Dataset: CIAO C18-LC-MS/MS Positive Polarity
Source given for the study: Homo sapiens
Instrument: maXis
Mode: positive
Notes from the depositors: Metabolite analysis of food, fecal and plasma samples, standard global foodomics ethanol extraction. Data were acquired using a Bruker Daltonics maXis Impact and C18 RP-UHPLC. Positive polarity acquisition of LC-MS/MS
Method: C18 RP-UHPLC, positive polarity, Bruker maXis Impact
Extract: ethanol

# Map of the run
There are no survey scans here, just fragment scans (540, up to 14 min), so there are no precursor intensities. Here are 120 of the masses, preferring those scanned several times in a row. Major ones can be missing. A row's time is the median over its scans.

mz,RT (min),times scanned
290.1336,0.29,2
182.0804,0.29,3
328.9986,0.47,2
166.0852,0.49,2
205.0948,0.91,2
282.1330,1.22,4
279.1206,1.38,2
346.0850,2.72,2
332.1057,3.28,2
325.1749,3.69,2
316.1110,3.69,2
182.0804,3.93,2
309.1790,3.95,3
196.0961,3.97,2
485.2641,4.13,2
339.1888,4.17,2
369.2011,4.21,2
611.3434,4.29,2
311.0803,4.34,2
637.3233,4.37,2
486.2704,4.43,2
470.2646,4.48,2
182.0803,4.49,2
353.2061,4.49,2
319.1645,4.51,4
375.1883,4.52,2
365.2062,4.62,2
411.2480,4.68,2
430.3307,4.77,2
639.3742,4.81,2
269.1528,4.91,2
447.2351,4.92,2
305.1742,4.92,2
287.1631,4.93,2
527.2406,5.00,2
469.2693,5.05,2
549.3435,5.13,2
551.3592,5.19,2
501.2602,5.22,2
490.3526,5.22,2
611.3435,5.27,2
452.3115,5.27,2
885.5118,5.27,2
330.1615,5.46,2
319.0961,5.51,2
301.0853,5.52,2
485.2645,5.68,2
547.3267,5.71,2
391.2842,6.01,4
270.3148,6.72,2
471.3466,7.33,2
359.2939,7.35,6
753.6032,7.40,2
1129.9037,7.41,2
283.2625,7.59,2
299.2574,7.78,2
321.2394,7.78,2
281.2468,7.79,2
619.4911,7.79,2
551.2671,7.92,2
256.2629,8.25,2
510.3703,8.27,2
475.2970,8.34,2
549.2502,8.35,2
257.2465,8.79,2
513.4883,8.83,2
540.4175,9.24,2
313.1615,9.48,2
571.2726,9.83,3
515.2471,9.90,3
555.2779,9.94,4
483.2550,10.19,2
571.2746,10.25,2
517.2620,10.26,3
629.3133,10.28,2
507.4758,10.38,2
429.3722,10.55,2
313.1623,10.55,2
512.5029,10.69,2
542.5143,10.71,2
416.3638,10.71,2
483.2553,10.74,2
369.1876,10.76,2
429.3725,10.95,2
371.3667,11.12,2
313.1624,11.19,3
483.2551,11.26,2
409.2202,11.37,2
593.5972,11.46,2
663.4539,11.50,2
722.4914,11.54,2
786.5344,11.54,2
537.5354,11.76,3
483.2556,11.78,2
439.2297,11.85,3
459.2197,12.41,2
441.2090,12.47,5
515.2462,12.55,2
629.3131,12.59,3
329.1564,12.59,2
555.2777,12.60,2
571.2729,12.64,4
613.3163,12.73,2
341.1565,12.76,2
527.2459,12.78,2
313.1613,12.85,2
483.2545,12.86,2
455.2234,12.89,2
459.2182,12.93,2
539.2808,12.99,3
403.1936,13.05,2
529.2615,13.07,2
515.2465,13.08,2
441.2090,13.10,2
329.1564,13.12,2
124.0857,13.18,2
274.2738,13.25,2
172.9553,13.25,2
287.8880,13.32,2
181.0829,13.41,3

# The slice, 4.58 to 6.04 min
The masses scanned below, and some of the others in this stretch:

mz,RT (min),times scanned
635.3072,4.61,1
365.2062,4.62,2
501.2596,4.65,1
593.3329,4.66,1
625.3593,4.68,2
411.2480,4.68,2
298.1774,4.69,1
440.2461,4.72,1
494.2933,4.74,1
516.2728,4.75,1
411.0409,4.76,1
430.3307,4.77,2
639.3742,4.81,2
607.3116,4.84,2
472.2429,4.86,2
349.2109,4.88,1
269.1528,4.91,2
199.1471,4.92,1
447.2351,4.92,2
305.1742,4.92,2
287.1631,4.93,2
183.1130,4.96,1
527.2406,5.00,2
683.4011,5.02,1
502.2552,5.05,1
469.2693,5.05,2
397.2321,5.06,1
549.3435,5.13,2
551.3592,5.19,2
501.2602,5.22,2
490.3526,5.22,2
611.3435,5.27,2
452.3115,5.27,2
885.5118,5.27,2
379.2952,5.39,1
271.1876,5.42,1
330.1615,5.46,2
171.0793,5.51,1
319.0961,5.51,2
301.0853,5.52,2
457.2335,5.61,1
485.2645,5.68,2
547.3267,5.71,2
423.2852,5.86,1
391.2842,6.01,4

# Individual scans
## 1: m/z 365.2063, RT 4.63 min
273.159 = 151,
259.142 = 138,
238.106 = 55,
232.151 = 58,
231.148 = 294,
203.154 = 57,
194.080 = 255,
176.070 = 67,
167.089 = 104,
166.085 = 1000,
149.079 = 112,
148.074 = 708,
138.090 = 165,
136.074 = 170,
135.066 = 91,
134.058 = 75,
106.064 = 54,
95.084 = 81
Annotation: Best ion formula, uncertain: C19H29N2O5+.
Annotated peaks: 259.142 C15H19N2O2+ | 238.106 C12H16NO4+ | 231.148 C14H19N2O+ | 194.080 C10H12NO3+ | 176.070 C10H10NO2+ | 166.085 C9H12NO2+ | 148.074 C9H10NO+ | 138.090 C8H12NO+ | 136.074 C8H10NO+ | 134.058 C8H8NO+ | 106.064 C7H8N+ | 95.084 C7H11+

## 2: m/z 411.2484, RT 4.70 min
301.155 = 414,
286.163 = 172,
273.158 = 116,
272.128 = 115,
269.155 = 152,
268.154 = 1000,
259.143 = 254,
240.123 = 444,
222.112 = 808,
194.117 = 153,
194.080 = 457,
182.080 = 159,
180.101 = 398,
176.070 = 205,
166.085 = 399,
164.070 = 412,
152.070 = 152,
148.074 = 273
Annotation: C21H35N2O6+; most likely C21H34N2O6 as [M+H]+. No structure assigned.

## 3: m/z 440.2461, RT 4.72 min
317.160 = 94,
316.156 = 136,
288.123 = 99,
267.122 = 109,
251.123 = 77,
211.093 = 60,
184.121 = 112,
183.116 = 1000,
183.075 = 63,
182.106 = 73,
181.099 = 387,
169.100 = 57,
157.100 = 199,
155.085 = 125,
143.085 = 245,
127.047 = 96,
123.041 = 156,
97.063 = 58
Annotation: Fragments with one fitting formula: 169.100 C13H13+, 157.100 C12H13+, 155.085 C12H11+. Formula: undetermined. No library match.

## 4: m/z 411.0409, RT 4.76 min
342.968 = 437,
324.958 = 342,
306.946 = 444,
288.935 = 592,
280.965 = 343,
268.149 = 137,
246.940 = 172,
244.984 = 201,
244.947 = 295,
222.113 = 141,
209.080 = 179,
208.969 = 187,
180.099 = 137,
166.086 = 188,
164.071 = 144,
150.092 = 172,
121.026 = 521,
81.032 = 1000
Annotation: Reads as inorganic or metal-containing ion. This scan alone may not settle the call.

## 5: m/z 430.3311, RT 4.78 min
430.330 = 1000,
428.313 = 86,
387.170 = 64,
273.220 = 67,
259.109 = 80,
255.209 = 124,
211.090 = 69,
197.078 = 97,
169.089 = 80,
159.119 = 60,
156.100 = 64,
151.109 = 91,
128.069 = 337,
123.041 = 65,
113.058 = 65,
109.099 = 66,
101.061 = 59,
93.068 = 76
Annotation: Best ion formula, uncertain: C27H44NO3+.

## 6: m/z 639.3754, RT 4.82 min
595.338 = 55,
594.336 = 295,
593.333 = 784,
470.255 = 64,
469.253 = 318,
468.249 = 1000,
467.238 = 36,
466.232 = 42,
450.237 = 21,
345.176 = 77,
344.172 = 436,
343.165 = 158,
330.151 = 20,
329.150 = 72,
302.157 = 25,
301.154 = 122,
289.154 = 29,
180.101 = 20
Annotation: Best ion formula, uncertain: C35H51N4O7+. Class: Tetrapyrroles and derivatives.
Annotated peaks: 468.249 C28H36O6+• | 344.172 C22H22N3O+ | 343.165 C22H21N3O+•

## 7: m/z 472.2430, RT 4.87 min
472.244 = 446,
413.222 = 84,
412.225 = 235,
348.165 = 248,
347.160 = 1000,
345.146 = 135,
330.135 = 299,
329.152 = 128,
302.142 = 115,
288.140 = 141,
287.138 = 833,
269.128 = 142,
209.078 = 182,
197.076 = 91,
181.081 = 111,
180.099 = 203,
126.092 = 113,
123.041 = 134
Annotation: C25H34N3O6+; most likely C25H33N3O6 as [M+H]+. No structure assigned. Class: Tetrapyrroles and derivatives. This scan alone may not settle the call.
Annotated peaks: 472.244 C25H34N3O6+ (precursor) | 347.160 C23H23O3+ | 345.146 C23H21O3+ | 329.152 C23H21O2+ | 287.138 C16H19N2O3+

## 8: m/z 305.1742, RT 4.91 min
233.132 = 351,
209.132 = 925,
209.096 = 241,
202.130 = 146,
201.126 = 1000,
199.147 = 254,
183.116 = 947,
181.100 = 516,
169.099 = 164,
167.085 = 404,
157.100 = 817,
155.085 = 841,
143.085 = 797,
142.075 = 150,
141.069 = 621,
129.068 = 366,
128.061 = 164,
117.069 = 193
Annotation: C18H25O4+; most likely C18H24O4 as [M+H]+. No structure assigned.
Annotated peaks: 209.132 C16H17+ | 201.126 C14H17O+ | 199.147 C15H19+ | 183.116 C14H15+ | 169.099 C13H13+ | 167.085 C13H11+ | 157.100 C12H13+ | 155.085 C12H11+ | 143.085 C11H11+ | 141.069 C11H9+ | 129.068 C10H9+ | 128.061 C10H8+• | 117.069 C9H9+

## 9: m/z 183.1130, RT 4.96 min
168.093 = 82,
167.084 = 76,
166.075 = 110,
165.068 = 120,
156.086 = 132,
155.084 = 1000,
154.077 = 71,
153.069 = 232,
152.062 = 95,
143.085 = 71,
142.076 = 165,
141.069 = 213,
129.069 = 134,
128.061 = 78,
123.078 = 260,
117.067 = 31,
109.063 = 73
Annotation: Formula: undetermined. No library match.

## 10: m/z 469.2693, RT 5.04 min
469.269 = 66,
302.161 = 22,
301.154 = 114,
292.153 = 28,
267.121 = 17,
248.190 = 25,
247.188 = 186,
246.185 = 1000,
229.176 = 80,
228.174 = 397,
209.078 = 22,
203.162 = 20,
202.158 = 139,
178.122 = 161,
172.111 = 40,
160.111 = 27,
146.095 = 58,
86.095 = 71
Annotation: C27H37N2O5+; most likely C27H36N2O5 as [M+H]+. No structure assigned.

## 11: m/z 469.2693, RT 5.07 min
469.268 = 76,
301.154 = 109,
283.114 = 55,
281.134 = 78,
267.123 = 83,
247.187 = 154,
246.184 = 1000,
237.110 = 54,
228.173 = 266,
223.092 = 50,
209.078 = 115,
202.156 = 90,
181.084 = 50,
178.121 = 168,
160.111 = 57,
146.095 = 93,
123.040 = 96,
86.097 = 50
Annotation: Tentatively 3'-Hydroxy Repaglinide(Mixture of Diastereomers), CCOc1cc(CC(=O)NC(CC(C)C)c2ccccc2N2CCCC(O)C2)ccc1C(=O)O or a related isomer (C27H36N2O5, [M+H]+). Class: Piperidines.
Possible structures for C27H36N2O5 [M+H]+ (probability): 3'-Hydroxy Repaglinide(Mixture of Diastereomers), CCOc1cc(CC(=O)NC(CC(C)C)c2ccccc2N2CCCC(O)C2)ccc1C(=O)O, p=0.19 | CCOc1cc(CC(=O)NC(CC(C)C)c2ccc(O)cc2N2CCCCC2)ccc1C(=O)O (in silico), p=0.05 | other, p=0.76
Annotated peaks: 469.268 C27H37N2O5+ (precursor) | 301.154 C17H21N2O3+ | 246.184 C16H24NO+ | 228.173 C16H22N+ | 178.121 C11H16NO+ | 160.111 C11H14N+ | 146.095 C10H12N+

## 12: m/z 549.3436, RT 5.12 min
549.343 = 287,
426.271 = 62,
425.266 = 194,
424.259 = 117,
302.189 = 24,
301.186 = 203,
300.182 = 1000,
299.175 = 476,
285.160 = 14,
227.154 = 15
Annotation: Composition C32H45N4O4+; not identified further. This scan alone may not settle the call.

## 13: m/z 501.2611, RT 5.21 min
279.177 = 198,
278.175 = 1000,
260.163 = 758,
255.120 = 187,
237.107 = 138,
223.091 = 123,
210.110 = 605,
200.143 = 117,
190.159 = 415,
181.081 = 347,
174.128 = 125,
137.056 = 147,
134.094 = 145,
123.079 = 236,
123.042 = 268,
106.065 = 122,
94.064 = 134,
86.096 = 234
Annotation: Fragments with one fitting formula: 106.065 C7H8N+, 86.096 C5H12N+. Possible markers: 86.096 (leucine or isoleucine immonium). Formula: undetermined. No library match.

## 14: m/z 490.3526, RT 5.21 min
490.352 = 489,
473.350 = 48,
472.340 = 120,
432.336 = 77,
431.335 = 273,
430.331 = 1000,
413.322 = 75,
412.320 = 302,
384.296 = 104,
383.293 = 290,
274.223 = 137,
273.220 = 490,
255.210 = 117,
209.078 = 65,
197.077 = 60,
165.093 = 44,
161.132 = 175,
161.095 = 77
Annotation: C29H48NO5+; most likely C29H47NO5 as [M+H]+. No structure assigned.

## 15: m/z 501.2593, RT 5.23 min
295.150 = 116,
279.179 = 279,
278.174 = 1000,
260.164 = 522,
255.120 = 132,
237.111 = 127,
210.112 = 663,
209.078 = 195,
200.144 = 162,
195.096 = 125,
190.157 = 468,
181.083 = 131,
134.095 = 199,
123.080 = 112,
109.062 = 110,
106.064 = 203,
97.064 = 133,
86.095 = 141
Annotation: Fragments with one fitting formula: 134.095 C9H12N+, 106.064 C7H8N+, 97.064 C6H9O+, 86.095 C5H12N+. Formula: undetermined. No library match.

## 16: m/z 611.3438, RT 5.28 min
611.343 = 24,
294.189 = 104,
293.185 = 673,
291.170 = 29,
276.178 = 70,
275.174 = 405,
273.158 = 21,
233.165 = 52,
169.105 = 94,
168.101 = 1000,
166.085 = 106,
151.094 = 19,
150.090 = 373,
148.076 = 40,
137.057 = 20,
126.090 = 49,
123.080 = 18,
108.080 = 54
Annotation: Best ion formula, uncertain: C33H47N4O7+. Class: Tetrapyrroles and derivatives.
Annotated peaks: 611.343 C33H47N4O7+ (precursor) | 293.185 C19H23N3+• | 275.174 C16H23N2O2+ | 168.101 C9H14NO2+ | 166.085 C9H12NO2+ | 150.090 C9H12NO+ | 126.090 C7H12NO+ | 108.080 C7H10N+

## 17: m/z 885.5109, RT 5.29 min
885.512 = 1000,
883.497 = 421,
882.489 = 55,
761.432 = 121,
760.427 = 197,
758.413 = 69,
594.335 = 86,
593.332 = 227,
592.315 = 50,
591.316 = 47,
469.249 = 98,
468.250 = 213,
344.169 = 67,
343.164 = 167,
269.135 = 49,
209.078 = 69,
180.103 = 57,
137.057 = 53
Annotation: Formula: undetermined. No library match.

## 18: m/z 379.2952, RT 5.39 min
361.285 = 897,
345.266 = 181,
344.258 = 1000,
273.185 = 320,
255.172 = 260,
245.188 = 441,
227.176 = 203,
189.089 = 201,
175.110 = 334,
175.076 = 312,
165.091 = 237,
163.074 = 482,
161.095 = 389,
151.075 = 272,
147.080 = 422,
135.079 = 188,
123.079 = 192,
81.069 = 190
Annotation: Best ion formula, uncertain: C22H39N2O3+.

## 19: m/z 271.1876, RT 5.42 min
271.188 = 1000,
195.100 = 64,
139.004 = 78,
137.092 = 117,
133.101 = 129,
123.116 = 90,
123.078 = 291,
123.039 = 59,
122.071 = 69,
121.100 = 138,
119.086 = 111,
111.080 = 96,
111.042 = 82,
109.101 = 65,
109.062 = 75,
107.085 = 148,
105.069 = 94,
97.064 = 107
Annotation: Fragments with one fitting formula: 122.071 C6H8N3+, 107.085 C8H11+, 97.064 C6H9O+. Formula: undetermined. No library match.

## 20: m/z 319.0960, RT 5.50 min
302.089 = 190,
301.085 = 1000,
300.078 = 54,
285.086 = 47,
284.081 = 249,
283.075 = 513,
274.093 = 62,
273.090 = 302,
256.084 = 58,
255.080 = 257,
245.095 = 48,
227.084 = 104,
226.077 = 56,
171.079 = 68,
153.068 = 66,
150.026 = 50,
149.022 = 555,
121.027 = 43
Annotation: Composition C20H15O4+; not identified further.

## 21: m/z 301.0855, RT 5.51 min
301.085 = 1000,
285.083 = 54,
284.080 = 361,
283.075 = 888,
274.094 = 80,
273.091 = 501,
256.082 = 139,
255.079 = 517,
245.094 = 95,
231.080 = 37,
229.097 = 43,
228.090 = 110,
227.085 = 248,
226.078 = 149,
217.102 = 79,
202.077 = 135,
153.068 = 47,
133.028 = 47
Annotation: Composition C20H13O3+; not identified further.

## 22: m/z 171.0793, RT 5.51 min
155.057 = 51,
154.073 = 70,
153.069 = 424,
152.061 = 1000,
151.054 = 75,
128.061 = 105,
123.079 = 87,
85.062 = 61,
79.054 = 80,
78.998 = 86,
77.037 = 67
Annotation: C12H11O+; most likely C12H10O as [M+H]+. No structure assigned.
Possible structures for C12H10O [M+H]+ (probability): Diphenyl ether, c1ccc(Oc2ccccc2)cc1, p=0.14 | 4-Phenylphenol, Oc1ccc(-c2ccccc2)cc1, p=0.07 | other, p=0.79
Annotated peaks: 153.069 C12H9+ (loss of H2O) | 152.061 C12H8+• | 128.061 C10H8+• | 79.054 C6H7+ (loss of C6H4O)

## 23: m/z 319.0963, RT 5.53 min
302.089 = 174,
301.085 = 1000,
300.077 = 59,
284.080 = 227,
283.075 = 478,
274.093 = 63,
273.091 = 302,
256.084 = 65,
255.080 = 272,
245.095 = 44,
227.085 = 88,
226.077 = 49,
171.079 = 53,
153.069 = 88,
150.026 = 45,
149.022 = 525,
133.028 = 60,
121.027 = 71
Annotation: Composition C20H15O4+; not identified further.

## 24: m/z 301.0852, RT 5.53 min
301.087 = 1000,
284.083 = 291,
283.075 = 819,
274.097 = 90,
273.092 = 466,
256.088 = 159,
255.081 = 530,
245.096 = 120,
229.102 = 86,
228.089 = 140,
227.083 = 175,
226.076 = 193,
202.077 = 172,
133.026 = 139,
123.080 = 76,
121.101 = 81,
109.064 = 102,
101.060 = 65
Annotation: Losses from the precursor: C2H2O3 to 227.083. Fragments with one fitting formula: 109.064 C7H9O+. Formula: undetermined. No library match.

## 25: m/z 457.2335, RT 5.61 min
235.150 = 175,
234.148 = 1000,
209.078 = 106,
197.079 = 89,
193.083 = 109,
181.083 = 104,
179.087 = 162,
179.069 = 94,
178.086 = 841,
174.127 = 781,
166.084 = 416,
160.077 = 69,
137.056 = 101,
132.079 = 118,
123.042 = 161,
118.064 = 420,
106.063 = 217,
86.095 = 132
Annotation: C25H33N2O6+; most likely C25H32N2O6 as [M+H]+. No structure assigned.

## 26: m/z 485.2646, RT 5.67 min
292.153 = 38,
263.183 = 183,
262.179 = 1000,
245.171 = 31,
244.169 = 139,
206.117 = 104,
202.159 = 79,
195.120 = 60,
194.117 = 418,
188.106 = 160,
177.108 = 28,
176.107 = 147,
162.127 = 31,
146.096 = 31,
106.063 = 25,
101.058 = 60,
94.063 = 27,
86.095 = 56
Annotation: Composition C27H37N2O6+; not identified further.

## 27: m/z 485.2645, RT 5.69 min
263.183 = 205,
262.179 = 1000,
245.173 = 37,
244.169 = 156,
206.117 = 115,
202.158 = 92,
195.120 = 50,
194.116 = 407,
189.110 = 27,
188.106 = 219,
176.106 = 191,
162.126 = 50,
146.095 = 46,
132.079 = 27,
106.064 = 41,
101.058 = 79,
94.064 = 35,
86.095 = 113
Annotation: Composition C27H37N2O6+; not identified further.

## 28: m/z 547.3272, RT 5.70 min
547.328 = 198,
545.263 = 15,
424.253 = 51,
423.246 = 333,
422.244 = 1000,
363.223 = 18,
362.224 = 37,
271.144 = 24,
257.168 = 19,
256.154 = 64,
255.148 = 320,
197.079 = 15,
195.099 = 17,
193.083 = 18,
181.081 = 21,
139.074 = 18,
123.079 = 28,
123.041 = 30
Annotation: C32H43N4O4+; most likely C32H42N4O4 as [M+H]+. No structure assigned. Class: Tetrapyrroles and derivatives.
Annotated peaks: 547.328 C32H43N4O4+ (precursor) | 422.244 C30H32NO+ | 255.148 C16H19N2O+

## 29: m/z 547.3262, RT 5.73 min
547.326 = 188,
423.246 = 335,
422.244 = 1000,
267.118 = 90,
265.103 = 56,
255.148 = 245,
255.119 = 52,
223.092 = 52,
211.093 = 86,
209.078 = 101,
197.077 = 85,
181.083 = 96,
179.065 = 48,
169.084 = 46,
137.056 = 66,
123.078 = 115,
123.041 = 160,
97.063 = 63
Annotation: C32H43N4O4+; most likely C32H42N4O4 as [M+H]+. No structure assigned. Class: Tetrapyrroles and derivatives. This scan alone may not settle the call.
Annotated peaks: 547.326 C32H43N4O4+ (precursor) | 422.244 C30H32NO+ | 255.148 C16H19N2O+ | 97.063 C6H9O+

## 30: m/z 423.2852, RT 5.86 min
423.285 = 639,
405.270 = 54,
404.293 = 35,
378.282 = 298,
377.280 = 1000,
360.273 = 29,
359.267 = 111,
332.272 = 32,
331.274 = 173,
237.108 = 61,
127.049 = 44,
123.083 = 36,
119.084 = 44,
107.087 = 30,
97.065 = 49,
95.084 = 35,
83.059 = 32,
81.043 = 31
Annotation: Losses from the precursor: CH2O2 + H2O to 359.267. Candidate ion formulas, none certain: C21H44O6P+ 0.09. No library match.

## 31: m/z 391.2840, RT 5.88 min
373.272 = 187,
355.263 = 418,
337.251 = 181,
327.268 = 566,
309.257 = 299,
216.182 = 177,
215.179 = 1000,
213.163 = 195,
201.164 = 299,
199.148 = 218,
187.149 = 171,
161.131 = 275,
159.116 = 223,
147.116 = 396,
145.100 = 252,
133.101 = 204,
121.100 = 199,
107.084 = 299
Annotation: Composition C24H39O4+; not identified further. This scan alone may not settle the call.

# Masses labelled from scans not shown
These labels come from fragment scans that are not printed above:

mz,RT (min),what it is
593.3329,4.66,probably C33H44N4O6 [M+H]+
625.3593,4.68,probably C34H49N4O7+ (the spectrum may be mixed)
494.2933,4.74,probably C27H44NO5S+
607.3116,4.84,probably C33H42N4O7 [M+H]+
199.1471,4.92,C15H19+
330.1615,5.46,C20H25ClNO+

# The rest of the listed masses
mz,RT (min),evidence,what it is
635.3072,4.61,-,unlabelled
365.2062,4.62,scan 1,tentatively C19H29N2O5+
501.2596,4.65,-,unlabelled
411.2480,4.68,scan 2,probably C21H34N2O6 [M+H]+
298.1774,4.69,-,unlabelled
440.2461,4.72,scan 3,unlabelled
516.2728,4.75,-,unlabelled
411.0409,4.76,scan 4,probably an inorganic or metal-containing ion
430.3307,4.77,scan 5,tentatively C27H44NO3+
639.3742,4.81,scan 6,tentatively C35H51N4O7+
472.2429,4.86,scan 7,probably C25H33N3O6 [M+H]+
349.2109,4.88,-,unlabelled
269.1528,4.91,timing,probably [M+H-2H2O]+ of the molecule that gives 305.1742 (C18H24O4)
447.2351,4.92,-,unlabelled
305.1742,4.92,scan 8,probably C18H24O4 [M+H]+
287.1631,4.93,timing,probably [M+H-H2O]+ of the molecule that gives 305.1742 (C18H24O4)
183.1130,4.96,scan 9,unlabelled
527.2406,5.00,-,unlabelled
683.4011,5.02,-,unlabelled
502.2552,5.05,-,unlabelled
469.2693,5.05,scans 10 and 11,"tentatively 3'-Hydroxy Repaglinide(Mixture of Diastereomers) or an isomer, C27H36N2O5 [M+H]+"
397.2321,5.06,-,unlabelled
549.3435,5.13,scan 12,probably C32H45N4O4+
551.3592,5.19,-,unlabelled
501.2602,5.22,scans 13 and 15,unlabelled
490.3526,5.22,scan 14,probably C29H47NO5 [M+H]+
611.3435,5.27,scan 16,tentatively C33H47N4O7+
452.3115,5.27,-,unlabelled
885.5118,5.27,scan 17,unlabelled
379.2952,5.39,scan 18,tentatively C22H39N2O3+
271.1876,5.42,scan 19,unlabelled
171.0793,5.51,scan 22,probably C12H10O [M+H]+
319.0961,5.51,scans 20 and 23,probably C20H15O4+
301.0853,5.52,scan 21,probably C20H13O3+
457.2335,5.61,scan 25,probably C25H32N2O6 [M+H]+
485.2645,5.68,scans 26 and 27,probably C27H37N2O6+
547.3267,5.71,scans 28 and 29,probably C32H42N4O4 [M+H]+
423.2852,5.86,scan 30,unlabelled
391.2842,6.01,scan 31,probably C24H39O4+

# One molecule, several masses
- At 4.92 min, 3 masses probably come from one molecule, C18H24O4: 305.1742 [M+H]+, 287.1631 [M+H-H2O]+ and 269.1528 [M+H-2H2O]+.